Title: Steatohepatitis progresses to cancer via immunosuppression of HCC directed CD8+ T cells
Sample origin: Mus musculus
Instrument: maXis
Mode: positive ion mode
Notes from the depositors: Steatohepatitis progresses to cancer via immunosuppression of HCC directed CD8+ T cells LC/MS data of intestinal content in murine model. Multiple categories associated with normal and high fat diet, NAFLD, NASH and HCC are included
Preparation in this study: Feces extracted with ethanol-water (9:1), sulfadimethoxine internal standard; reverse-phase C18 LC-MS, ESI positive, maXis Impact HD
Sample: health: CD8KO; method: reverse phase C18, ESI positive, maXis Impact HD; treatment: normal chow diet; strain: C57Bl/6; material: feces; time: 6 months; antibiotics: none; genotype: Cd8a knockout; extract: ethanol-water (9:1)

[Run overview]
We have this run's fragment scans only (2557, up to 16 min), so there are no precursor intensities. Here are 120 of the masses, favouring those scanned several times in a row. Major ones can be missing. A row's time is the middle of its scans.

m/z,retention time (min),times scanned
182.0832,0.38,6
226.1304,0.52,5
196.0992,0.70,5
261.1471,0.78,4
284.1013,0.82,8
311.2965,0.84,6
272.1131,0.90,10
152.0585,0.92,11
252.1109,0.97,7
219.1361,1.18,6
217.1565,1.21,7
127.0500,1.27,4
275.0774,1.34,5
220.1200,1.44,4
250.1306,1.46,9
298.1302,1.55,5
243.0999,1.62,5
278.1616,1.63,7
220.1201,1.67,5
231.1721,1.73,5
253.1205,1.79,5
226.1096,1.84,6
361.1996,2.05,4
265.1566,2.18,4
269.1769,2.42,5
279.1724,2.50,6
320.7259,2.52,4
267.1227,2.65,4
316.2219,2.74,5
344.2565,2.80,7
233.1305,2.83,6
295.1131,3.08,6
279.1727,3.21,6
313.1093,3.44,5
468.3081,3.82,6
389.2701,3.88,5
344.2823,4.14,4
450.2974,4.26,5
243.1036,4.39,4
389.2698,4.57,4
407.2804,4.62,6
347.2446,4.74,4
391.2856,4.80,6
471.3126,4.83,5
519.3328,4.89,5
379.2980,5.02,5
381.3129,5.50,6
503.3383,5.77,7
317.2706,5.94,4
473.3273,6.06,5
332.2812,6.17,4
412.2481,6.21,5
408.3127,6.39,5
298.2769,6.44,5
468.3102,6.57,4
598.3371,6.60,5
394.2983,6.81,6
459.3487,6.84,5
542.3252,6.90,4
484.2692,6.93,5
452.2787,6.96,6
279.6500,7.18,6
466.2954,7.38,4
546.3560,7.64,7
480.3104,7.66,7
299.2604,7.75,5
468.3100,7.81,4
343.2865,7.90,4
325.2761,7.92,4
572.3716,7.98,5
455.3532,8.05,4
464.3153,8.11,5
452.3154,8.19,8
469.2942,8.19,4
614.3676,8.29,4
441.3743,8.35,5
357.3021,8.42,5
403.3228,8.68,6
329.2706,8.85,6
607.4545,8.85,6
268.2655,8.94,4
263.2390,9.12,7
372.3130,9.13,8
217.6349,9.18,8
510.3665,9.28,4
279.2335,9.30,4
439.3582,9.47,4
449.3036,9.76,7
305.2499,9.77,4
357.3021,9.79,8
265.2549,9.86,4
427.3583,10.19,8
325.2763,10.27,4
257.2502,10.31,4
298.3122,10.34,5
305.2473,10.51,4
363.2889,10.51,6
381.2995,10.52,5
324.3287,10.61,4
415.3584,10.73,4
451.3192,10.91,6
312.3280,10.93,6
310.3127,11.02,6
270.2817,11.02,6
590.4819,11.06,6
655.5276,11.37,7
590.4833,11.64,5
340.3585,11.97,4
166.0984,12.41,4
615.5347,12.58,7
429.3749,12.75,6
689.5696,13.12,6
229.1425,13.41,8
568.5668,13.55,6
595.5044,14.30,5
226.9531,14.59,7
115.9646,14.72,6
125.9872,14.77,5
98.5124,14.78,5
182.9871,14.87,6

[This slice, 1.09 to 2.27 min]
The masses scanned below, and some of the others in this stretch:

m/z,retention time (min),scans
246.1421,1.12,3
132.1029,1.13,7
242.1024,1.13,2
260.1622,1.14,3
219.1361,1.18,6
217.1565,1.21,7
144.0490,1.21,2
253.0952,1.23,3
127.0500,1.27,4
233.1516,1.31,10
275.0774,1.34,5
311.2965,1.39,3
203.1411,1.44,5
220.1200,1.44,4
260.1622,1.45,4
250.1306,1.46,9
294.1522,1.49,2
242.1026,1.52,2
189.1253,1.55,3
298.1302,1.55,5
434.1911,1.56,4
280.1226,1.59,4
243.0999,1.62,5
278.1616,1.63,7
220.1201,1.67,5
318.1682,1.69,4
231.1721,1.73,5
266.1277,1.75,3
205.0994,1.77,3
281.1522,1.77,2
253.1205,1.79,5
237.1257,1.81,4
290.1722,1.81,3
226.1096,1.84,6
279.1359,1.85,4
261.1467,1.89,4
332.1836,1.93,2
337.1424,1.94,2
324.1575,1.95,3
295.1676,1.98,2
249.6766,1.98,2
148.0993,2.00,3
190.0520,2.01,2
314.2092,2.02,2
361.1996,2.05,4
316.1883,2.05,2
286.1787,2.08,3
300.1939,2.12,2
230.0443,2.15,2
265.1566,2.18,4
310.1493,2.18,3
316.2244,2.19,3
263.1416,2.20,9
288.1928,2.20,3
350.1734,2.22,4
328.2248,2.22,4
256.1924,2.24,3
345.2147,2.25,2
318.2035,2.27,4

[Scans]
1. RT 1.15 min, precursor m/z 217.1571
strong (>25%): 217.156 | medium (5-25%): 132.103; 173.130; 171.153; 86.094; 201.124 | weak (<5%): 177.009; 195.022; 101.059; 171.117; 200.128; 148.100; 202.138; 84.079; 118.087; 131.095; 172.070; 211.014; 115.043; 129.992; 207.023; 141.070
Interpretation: Composition C10H21N2O3+; not identified further. This scan alone may not settle the call.

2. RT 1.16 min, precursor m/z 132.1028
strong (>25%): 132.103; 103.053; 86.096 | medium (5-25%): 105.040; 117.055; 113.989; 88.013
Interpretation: C6H14NO2+; most likely C6H13NO2 as [M+H]+. No structure assigned.

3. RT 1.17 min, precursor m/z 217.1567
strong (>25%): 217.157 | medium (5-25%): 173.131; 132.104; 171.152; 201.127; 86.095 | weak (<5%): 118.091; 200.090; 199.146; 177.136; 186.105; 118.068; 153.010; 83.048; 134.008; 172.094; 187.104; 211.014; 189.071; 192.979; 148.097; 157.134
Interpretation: C10H21N2O3+; most likely C10H20N2O3 as [M+H]+. No structure assigned. This scan alone may not settle the call.
Peak formulas, by exact mass:
217.157 precursor
199.146 C10H19N2O2+ loss of H2O
173.131 C8H17N2O2+ loss of C2H4O
171.152 C9H19N2O+ loss of CH2O2
157.134 C8H17N2O+ loss of C2H4O2
148.097 C6H14NO3+ loss of C4H7N
132.104 C6H14NO2+ loss of C4H7NO
86.095 C5H12N+

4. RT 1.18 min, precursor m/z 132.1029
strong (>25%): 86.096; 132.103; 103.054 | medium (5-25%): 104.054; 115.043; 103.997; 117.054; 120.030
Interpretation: Tentatively Leucine, CC(C)CC(N)C(=O)O or a related isomer (C6H13NO2, [M+H]+).
Possible structures for C6H13NO2 [M+H]+ (probability):
0.29 Leucine, CC(C)CC(N)C(=O)O
0.05 Isoleucine, CCC(C)C(N)C(=O)O
0.66 something else
Peak formulas, by exact mass:
132.103 precursor
86.096 C5H12N+ loss of CH2O2

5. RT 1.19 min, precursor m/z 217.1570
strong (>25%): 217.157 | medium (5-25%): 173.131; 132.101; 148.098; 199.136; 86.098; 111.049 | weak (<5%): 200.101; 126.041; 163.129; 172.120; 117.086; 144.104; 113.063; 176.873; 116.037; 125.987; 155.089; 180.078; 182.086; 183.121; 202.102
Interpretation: Composition C10H21N2O3+; not identified further. This scan alone may not settle the call.

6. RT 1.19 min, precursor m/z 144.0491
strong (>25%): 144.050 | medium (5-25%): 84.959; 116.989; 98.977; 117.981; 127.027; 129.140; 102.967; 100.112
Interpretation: Formula: undetermined. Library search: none.

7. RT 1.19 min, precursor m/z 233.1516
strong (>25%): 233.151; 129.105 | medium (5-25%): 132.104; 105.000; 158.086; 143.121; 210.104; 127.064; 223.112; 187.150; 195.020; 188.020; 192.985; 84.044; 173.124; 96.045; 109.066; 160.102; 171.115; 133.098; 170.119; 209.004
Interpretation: Tentative composition C10H21N2O4+. This scan alone may not settle the call.

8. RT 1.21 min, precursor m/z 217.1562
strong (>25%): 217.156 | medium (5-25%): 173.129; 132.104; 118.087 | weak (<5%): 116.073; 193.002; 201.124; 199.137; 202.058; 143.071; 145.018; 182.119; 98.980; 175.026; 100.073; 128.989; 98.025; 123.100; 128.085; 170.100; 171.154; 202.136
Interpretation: Composition C10H21N2O3+; not identified further. This scan alone may not settle the call.

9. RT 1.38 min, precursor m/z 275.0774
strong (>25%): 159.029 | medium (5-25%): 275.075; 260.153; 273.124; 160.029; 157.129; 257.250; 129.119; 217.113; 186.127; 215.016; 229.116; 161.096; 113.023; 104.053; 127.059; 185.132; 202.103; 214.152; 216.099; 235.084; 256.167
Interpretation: C10H12N4NaO4+; most likely C10H12N4O4 as [M+Na]+. No structure assigned. Another ion of the same compound would help confirm this.
Peak formulas, by exact mass:
275.075 precursor
235.084 C10H11N4O3+ loss of HNaO
159.029 C5H4N4NaO+

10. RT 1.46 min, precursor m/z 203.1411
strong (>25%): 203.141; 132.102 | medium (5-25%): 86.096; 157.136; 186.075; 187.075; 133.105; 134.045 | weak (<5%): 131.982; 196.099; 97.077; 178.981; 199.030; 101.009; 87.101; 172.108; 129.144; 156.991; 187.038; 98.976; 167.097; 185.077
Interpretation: C9H19N2O3+; most likely C9H18N2O3 as [M+H]+. No structure assigned.
Possible structures for C9H18N2O3 [M+H]+ (probability):
0.26 Ala-Leu, CC(C)CC(NC(=O)C(C)N)C(=O)O
0.15 Ala-Ile, CCC(C)C(NC(=O)C(C)N)C(=O)O
0.09 H-Beta-Ala-Leu-OH, CC(C)CC(NC(=O)CCN)C(=O)O
0.50 something else
Peak formulas, by exact mass:
203.141 precursor
157.136 C8H17N2O+ loss of CH2O2
132.102 C6H14NO2+ loss of C3H5NO
97.077 C5H9N2+
86.096 C5H12N+

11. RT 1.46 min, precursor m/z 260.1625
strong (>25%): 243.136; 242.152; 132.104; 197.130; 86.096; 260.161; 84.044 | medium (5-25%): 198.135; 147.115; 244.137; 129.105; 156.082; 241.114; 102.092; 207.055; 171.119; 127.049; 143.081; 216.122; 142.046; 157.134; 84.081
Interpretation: C11H22N3O4+; most likely C11H21N3O4 as [M+H]+. No structure assigned.
Peak formulas, by exact mass:
260.161 precursor
243.136 C11H19N2O4+ loss of NH3
242.152 C11H20N3O3+ loss of H2O
216.122 C10H18NO4+ loss of CH4N2
197.130 C10H17N2O2+ loss of CH5NO2
157.134 C8H17N2O+
147.115 C6H15N2O2+
143.081 C6H11N2O2+
102.092 C5H12NO+
86.096 C5H12N+
84.081 C5H10N+
84.044 C4H6NO+

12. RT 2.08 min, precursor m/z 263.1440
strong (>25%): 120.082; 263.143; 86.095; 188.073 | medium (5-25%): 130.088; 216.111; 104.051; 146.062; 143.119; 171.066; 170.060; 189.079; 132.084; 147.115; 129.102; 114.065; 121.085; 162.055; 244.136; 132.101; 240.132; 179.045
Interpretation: Tentative composition C11H23N2O3S+. This scan alone may not settle the call.

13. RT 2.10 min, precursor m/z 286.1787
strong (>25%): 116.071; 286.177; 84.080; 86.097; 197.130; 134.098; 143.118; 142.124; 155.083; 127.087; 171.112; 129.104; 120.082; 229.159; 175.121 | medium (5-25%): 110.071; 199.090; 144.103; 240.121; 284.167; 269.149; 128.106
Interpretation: C13H24N3O4+; most likely C13H23N3O4 as [M+H]+. No structure assigned. This scan alone may not settle the call.
Peak formulas, by exact mass:
286.177 precursor
197.130 C10H17N2O2+ loss of C3H7NO2
171.112 C8H15N2O2+
155.083 C7H11N2O2+
144.103 C7H14NO2+
143.118 C7H15N2O+
142.124 C8H16NO+
134.098 C9H12N+
129.104 C6H13N2O+
128.106 C7H14NO+
127.087 C6H11N2O+
120.082 C8H10N+
116.071 C5H10NO2+
110.071 C5H8N3+
86.097 C5H12N+

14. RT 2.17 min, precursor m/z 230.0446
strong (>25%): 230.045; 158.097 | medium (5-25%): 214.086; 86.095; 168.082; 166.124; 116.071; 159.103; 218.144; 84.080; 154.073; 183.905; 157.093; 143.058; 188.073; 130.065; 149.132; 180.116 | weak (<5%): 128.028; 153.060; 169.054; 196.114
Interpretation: Small ions: 116.071 C5H10NO2+. Formula: undetermined. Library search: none.

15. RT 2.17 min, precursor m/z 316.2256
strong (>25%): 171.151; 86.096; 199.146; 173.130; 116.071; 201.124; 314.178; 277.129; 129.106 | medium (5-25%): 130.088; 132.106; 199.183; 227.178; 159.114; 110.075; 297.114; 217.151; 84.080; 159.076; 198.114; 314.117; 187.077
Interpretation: C15H30N3O4+; most likely C15H29N3O4 as [M+H]+. No structure assigned.
Peak formulas, by exact mass:
227.178 C12H23N2O2+ loss of C3H7NO2
201.124 C9H17N2O3+
199.183 C11H23N2O+
199.146 C10H19N2O2+
198.114 C10H16NO3+
173.130 C8H17N2O2+
171.151 C9H19N2O+
159.114 C7H15N2O2+
130.088 C6H12NO2+
116.071 C5H10NO2+
86.096 C5H12N+
84.080 C5H10N+

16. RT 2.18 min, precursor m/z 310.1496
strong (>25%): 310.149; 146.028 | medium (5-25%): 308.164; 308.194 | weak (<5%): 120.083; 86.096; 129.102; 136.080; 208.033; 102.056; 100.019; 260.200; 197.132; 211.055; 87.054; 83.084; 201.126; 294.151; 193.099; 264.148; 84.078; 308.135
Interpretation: Small ions: 102.056 C4H8NO2+, 87.054 C3H7N2O+, 86.096 C5H12N+. Formula: undetermined. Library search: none.

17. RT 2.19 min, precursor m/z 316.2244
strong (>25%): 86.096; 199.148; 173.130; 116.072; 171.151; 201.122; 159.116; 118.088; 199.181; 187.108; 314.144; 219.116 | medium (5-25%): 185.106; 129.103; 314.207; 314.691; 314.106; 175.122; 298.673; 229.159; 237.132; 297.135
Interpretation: C15H30N3O4+; most likely C15H29N3O4 as [M+H]+. No structure assigned. This scan alone may not settle the call.
Peak formulas, by exact mass:
199.181 C11H23N2O+
187.108 C8H15N2O3+
173.130 C8H17N2O2+
171.151 C9H19N2O+
129.103 C6H13N2O+
118.088 C5H12NO2+
116.072 C5H10NO2+
86.096 C5H12N+

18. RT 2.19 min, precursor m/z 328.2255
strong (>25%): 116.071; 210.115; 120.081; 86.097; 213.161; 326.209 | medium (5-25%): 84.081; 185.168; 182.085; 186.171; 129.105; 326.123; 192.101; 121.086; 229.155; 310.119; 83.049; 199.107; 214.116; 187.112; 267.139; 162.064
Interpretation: C16H30N3O4+; most likely C16H29N3O4 as [M+H]+. No structure assigned. This scan alone may not settle the call.
Possible structures for C16H29N3O4 [M+H]+ (probability):
0.07 Ile-Val-Pro, CCC(C)C(N)C(=O)NC(C(=O)N1CCCC1C(=O)O)C(C)C
0.05 Leu-Val-Pro, CC(C)CC(N)C(=O)NC(C(=O)N1CCCC1C(=O)O)C(C)C
0.88 something else
Peak formulas, by exact mass:
229.155 C11H21N2O3+ loss of C5H9NO
213.161 C11H21N2O2+
210.115 C11H16NO3+
199.107 C9H15N2O3+
192.101 C6H14N3O4+
187.112 C13H15O+
120.081 C8H10N+
116.071 C5H10NO2+
86.097 C5H12N+
84.081 C5H10N+
83.049 C5H7O+

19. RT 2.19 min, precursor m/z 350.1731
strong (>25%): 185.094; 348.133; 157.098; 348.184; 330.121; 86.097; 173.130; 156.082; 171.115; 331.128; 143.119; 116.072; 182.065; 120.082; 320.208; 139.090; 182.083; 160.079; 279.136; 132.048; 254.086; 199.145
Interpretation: Tentative composition C14H28N3O5S+. This scan alone may not settle the call.
Peak formulas, by exact mass:
279.136 C11H23N2O4S+ loss of C3H5NO
254.086 C12H16NO3S+
199.145 C10H19N2O2+
185.094 C8H13N2O3+
182.083 C9H12NO3+
182.065 C9H12NOS+
173.130 C8H17N2O2+
171.115 C8H15N2O2+
160.079 C7H14NOS+
157.098 C7H13N2O2+
156.082 C11H10N+
143.119 C7H15N2O+
132.048 C5H10NOS+
120.082 C8H10N+
116.072 C5H10NO2+
86.097 C5H12N+

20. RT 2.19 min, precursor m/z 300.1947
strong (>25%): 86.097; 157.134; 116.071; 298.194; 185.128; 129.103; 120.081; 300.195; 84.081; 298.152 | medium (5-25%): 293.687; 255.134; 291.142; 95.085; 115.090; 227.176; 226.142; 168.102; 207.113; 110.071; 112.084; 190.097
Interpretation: C14H26N3O4+; most likely C14H25N3O4 as [M+H]+. No structure assigned. This scan alone may not settle the call.
Possible structures for C14H25N3O4 [M+H]+ (probability):
0.15 Leu-Ala-Pro, CC(C)CC(N)C(=O)NC(C)C(=O)N1CCCC1C(=O)O
0.11 Ile-Ala-Pro, CCC(C)C(N)C(=O)NC(C)C(=O)N1CCCC1C(=O)O
0.10 Ala-Leu-Pro, CC(C)CC(NC(=O)C(C)N)C(=O)N1CCCC1C(=O)O
0.09 Ala-Ile-Pro, CCC(C)C(NC(=O)C(C)N)C(=O)N1CCCC1C(=O)O
0.55 something else
Peak formulas, by exact mass:
300.195 precursor
255.134 C12H19N2O4+ loss of C2H7N
227.176 C12H23N2O2+ loss of C2H3NO2
207.113 C11H15N2O2+
168.102 C9H14NO2+
157.134 C8H17N2O+
129.103 C6H13N2O+
120.081 C8H10N+
116.071 C5H10NO2+
110.071 C5H8N3+
95.085 C7H11+
86.097 C5H12N+
84.081 C5H10N+

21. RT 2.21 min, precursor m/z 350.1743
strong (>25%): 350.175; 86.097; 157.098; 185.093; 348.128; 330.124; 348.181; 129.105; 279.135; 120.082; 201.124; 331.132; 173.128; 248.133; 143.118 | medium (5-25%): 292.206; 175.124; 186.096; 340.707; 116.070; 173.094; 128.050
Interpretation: Tentatively Ser-Phe-Pro, NC(CO)C(=O)NC(Cc1ccccc1)C(=O)N1CCCC1C(=O)O or a related isomer (C17H23N3O5, [M+H]+). This scan alone may not settle the call.
Peak formulas, by exact mass:
350.175 precursor
279.135 C14H19N2O4+ loss of C3H5NO
201.124 C9H17N2O3+
185.093 C8H13N2O3+
175.124 C11H15N2+
173.094 C7H13N2O3+
157.098 C7H13N2O2+
143.118 C7H15N2O+
129.105 C6H13N2O+
128.050 C9H6N+
120.082 C8H10N+
116.070 C5H10NO2+
86.097 C5H12N+

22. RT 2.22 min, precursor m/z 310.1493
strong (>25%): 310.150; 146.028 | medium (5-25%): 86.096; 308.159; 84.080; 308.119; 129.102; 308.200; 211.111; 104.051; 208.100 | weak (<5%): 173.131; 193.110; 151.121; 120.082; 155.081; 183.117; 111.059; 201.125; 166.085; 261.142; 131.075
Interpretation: Small ions: 120.082 C8H10N+, 86.096 C5H12N+. Formula: undetermined. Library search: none.

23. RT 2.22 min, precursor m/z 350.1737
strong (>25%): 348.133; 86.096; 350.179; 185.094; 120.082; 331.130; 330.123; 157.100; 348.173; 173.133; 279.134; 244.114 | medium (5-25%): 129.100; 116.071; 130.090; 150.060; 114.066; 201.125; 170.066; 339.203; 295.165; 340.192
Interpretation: Tentative composition C14H28N3O5S+. This scan alone may not settle the call.

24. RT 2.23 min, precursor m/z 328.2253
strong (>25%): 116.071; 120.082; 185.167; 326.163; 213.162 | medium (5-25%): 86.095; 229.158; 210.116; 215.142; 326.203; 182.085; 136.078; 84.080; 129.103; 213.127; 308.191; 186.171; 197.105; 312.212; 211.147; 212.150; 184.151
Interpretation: C16H30N3O4+; most likely C16H29N3O4 as [M+H]+. No structure assigned. This scan alone may not settle the call.
Possible structures for C16H29N3O4 [M+H]+ (probability):
0.15 Ile-Val-Pro, CCC(C)C(N)C(=O)NC(C(=O)N1CCCC1C(=O)O)C(C)C
0.13 Leu-Val-Pro, CC(C)CC(N)C(=O)NC(C(=O)N1CCCC1C(=O)O)C(C)C
0.08 Val-Ile-Pro, CCC(C)C(NC(=O)C(N)C(C)C)C(=O)N1CCCC1C(=O)O
0.07 Val-Leu-Pro, CC(C)CC(NC(=O)C(N)C(C)C)C(=O)N1CCCC1C(=O)O
0.57 something else
Peak formulas, by exact mass:
229.158 C11H21N2O3+ loss of C5H9NO
215.142 C10H19N2O3+
213.162 C11H21N2O2+
211.147 C11H19N2O2+
185.167 C10H21N2O+
129.103 C6H13N2O+
120.082 C8H10N+
116.071 C5H10NO2+
84.080 C5H10N+

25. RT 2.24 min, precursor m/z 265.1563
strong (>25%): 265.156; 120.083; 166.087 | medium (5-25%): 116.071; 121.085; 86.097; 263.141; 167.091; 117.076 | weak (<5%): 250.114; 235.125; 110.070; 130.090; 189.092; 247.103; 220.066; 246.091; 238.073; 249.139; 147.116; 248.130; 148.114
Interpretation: Tentative composition C14H21N2O3+.
Possible structures for C14H20N2O3 [M+H]+ (probability):
0.21 2-(5-aminopentanoylamino)-3-phenylpropanoic acid, NCCCCC(=O)NC(Cc1ccccc1)C(=O)O
0.04 2-(4-aminopentanoylamino)-3-phenylpropanoic acid, CC(N)CCC(=O)NC(Cc1ccccc1)C(=O)O
0.75 something else
Peak formulas, by exact mass:
265.156 precursor
248.130 C14H18NO3+ loss of NH3
189.092 C12H13O2+ loss of C2H8N2O
166.087 C9H12NO2+ loss of C5H9NO
148.114 C10H14N+
120.083 C8H10N+
116.071 C5H10NO2+
86.097 C5H12N+

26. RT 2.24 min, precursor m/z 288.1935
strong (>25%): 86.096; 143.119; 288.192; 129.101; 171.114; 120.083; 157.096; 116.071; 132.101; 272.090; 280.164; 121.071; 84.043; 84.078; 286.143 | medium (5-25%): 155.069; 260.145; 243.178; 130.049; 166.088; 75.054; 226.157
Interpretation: Composition C13H26N3O4+; not identified further. This scan alone may not settle the call.

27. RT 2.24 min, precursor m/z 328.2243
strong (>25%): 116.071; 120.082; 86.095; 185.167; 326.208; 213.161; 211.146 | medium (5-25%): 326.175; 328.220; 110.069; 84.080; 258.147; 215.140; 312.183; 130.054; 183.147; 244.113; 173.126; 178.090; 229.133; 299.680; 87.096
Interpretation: Tentative composition C16H30N3O4+.
Possible structures for C16H29N3O4 [M+H]+ (probability):
0.15 Leu-Val-Pro, CC(C)CC(N)C(=O)NC(C(=O)N1CCCC1C(=O)O)C(C)C
0.13 Ile-Val-Pro, CCC(C)C(N)C(=O)NC(C(=O)N1CCCC1C(=O)O)C(C)C
0.06 Val-Leu-Pro, CC(C)CC(NC(=O)C(N)C(C)C)C(=O)N1CCCC1C(=O)O
0.05 Val-Ile-Pro, CCC(C)C(NC(=O)C(N)C(C)C)C(=O)N1CCCC1C(=O)O
0.61 something else
Peak formulas, by exact mass:
258.147 C11H20N3O4+ loss of C5H10
229.133 C14H17N2O+
215.140 C10H19N2O3+
213.161 C11H21N2O2+
211.146 C11H19N2O2+
185.167 C10H21N2O+
120.082 C8H10N+
116.071 C5H10NO2+
84.080 C5H10N+

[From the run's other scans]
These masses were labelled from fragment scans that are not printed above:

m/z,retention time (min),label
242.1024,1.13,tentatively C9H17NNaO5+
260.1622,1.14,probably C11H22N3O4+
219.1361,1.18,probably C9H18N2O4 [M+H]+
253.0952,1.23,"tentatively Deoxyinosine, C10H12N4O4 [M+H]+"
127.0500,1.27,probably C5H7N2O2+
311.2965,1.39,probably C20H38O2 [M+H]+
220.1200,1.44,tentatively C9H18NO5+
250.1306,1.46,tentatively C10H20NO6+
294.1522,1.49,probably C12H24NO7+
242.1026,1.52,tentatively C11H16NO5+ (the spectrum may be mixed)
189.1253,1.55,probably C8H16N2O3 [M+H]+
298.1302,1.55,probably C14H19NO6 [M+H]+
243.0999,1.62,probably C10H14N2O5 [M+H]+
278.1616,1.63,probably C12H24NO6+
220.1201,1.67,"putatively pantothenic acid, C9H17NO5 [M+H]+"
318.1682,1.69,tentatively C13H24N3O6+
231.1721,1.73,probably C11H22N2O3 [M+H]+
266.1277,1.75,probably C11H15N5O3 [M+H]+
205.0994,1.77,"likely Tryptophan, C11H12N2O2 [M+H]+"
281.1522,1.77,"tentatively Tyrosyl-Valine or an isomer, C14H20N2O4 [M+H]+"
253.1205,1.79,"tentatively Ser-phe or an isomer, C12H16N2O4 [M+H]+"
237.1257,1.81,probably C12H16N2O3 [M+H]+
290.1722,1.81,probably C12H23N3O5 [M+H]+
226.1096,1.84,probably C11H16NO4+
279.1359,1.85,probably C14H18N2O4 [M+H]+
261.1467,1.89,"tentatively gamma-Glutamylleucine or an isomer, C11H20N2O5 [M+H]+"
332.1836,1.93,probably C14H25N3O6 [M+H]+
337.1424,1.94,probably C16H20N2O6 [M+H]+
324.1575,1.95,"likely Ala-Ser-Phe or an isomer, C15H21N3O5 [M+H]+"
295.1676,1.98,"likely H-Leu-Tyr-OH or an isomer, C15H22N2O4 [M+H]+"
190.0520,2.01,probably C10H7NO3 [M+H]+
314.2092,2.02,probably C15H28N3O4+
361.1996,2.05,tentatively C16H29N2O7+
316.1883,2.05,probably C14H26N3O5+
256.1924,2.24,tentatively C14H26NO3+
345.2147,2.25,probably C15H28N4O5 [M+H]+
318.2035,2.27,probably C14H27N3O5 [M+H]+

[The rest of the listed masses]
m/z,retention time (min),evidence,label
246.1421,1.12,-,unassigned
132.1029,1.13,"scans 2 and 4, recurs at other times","tentatively Leucine or an isomer, C6H13NO2 [M+H]+ (perhaps background, or a peak's tail)"
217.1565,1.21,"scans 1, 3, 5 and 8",probably C10H20N2O3 [M+H]+
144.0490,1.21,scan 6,unassigned
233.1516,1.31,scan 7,tentatively C10H21N2O4+
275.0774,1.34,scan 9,probably C10H12N4O4 [M+Na]+
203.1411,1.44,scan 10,probably C9H18N2O3 [M+H]+
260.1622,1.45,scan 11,probably C11H21N3O4 [M+H]+
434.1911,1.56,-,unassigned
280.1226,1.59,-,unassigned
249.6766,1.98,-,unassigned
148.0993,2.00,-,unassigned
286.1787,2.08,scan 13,probably C13H23N3O4 [M+H]+
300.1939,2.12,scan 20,probably C14H25N3O4 [M+H]+
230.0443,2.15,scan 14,unassigned
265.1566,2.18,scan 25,tentatively C14H21N2O3+
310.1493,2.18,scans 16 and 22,unassigned
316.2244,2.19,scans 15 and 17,probably C15H29N3O4 [M+H]+
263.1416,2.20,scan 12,tentatively C11H23N2O3S+
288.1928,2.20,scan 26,probably C13H26N3O4+
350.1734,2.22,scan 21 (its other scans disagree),"tentatively Ser-Phe-Pro or an isomer, C17H23N3O5 [M+H]+"
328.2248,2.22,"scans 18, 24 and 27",probably C16H29N3O4 [M+H]+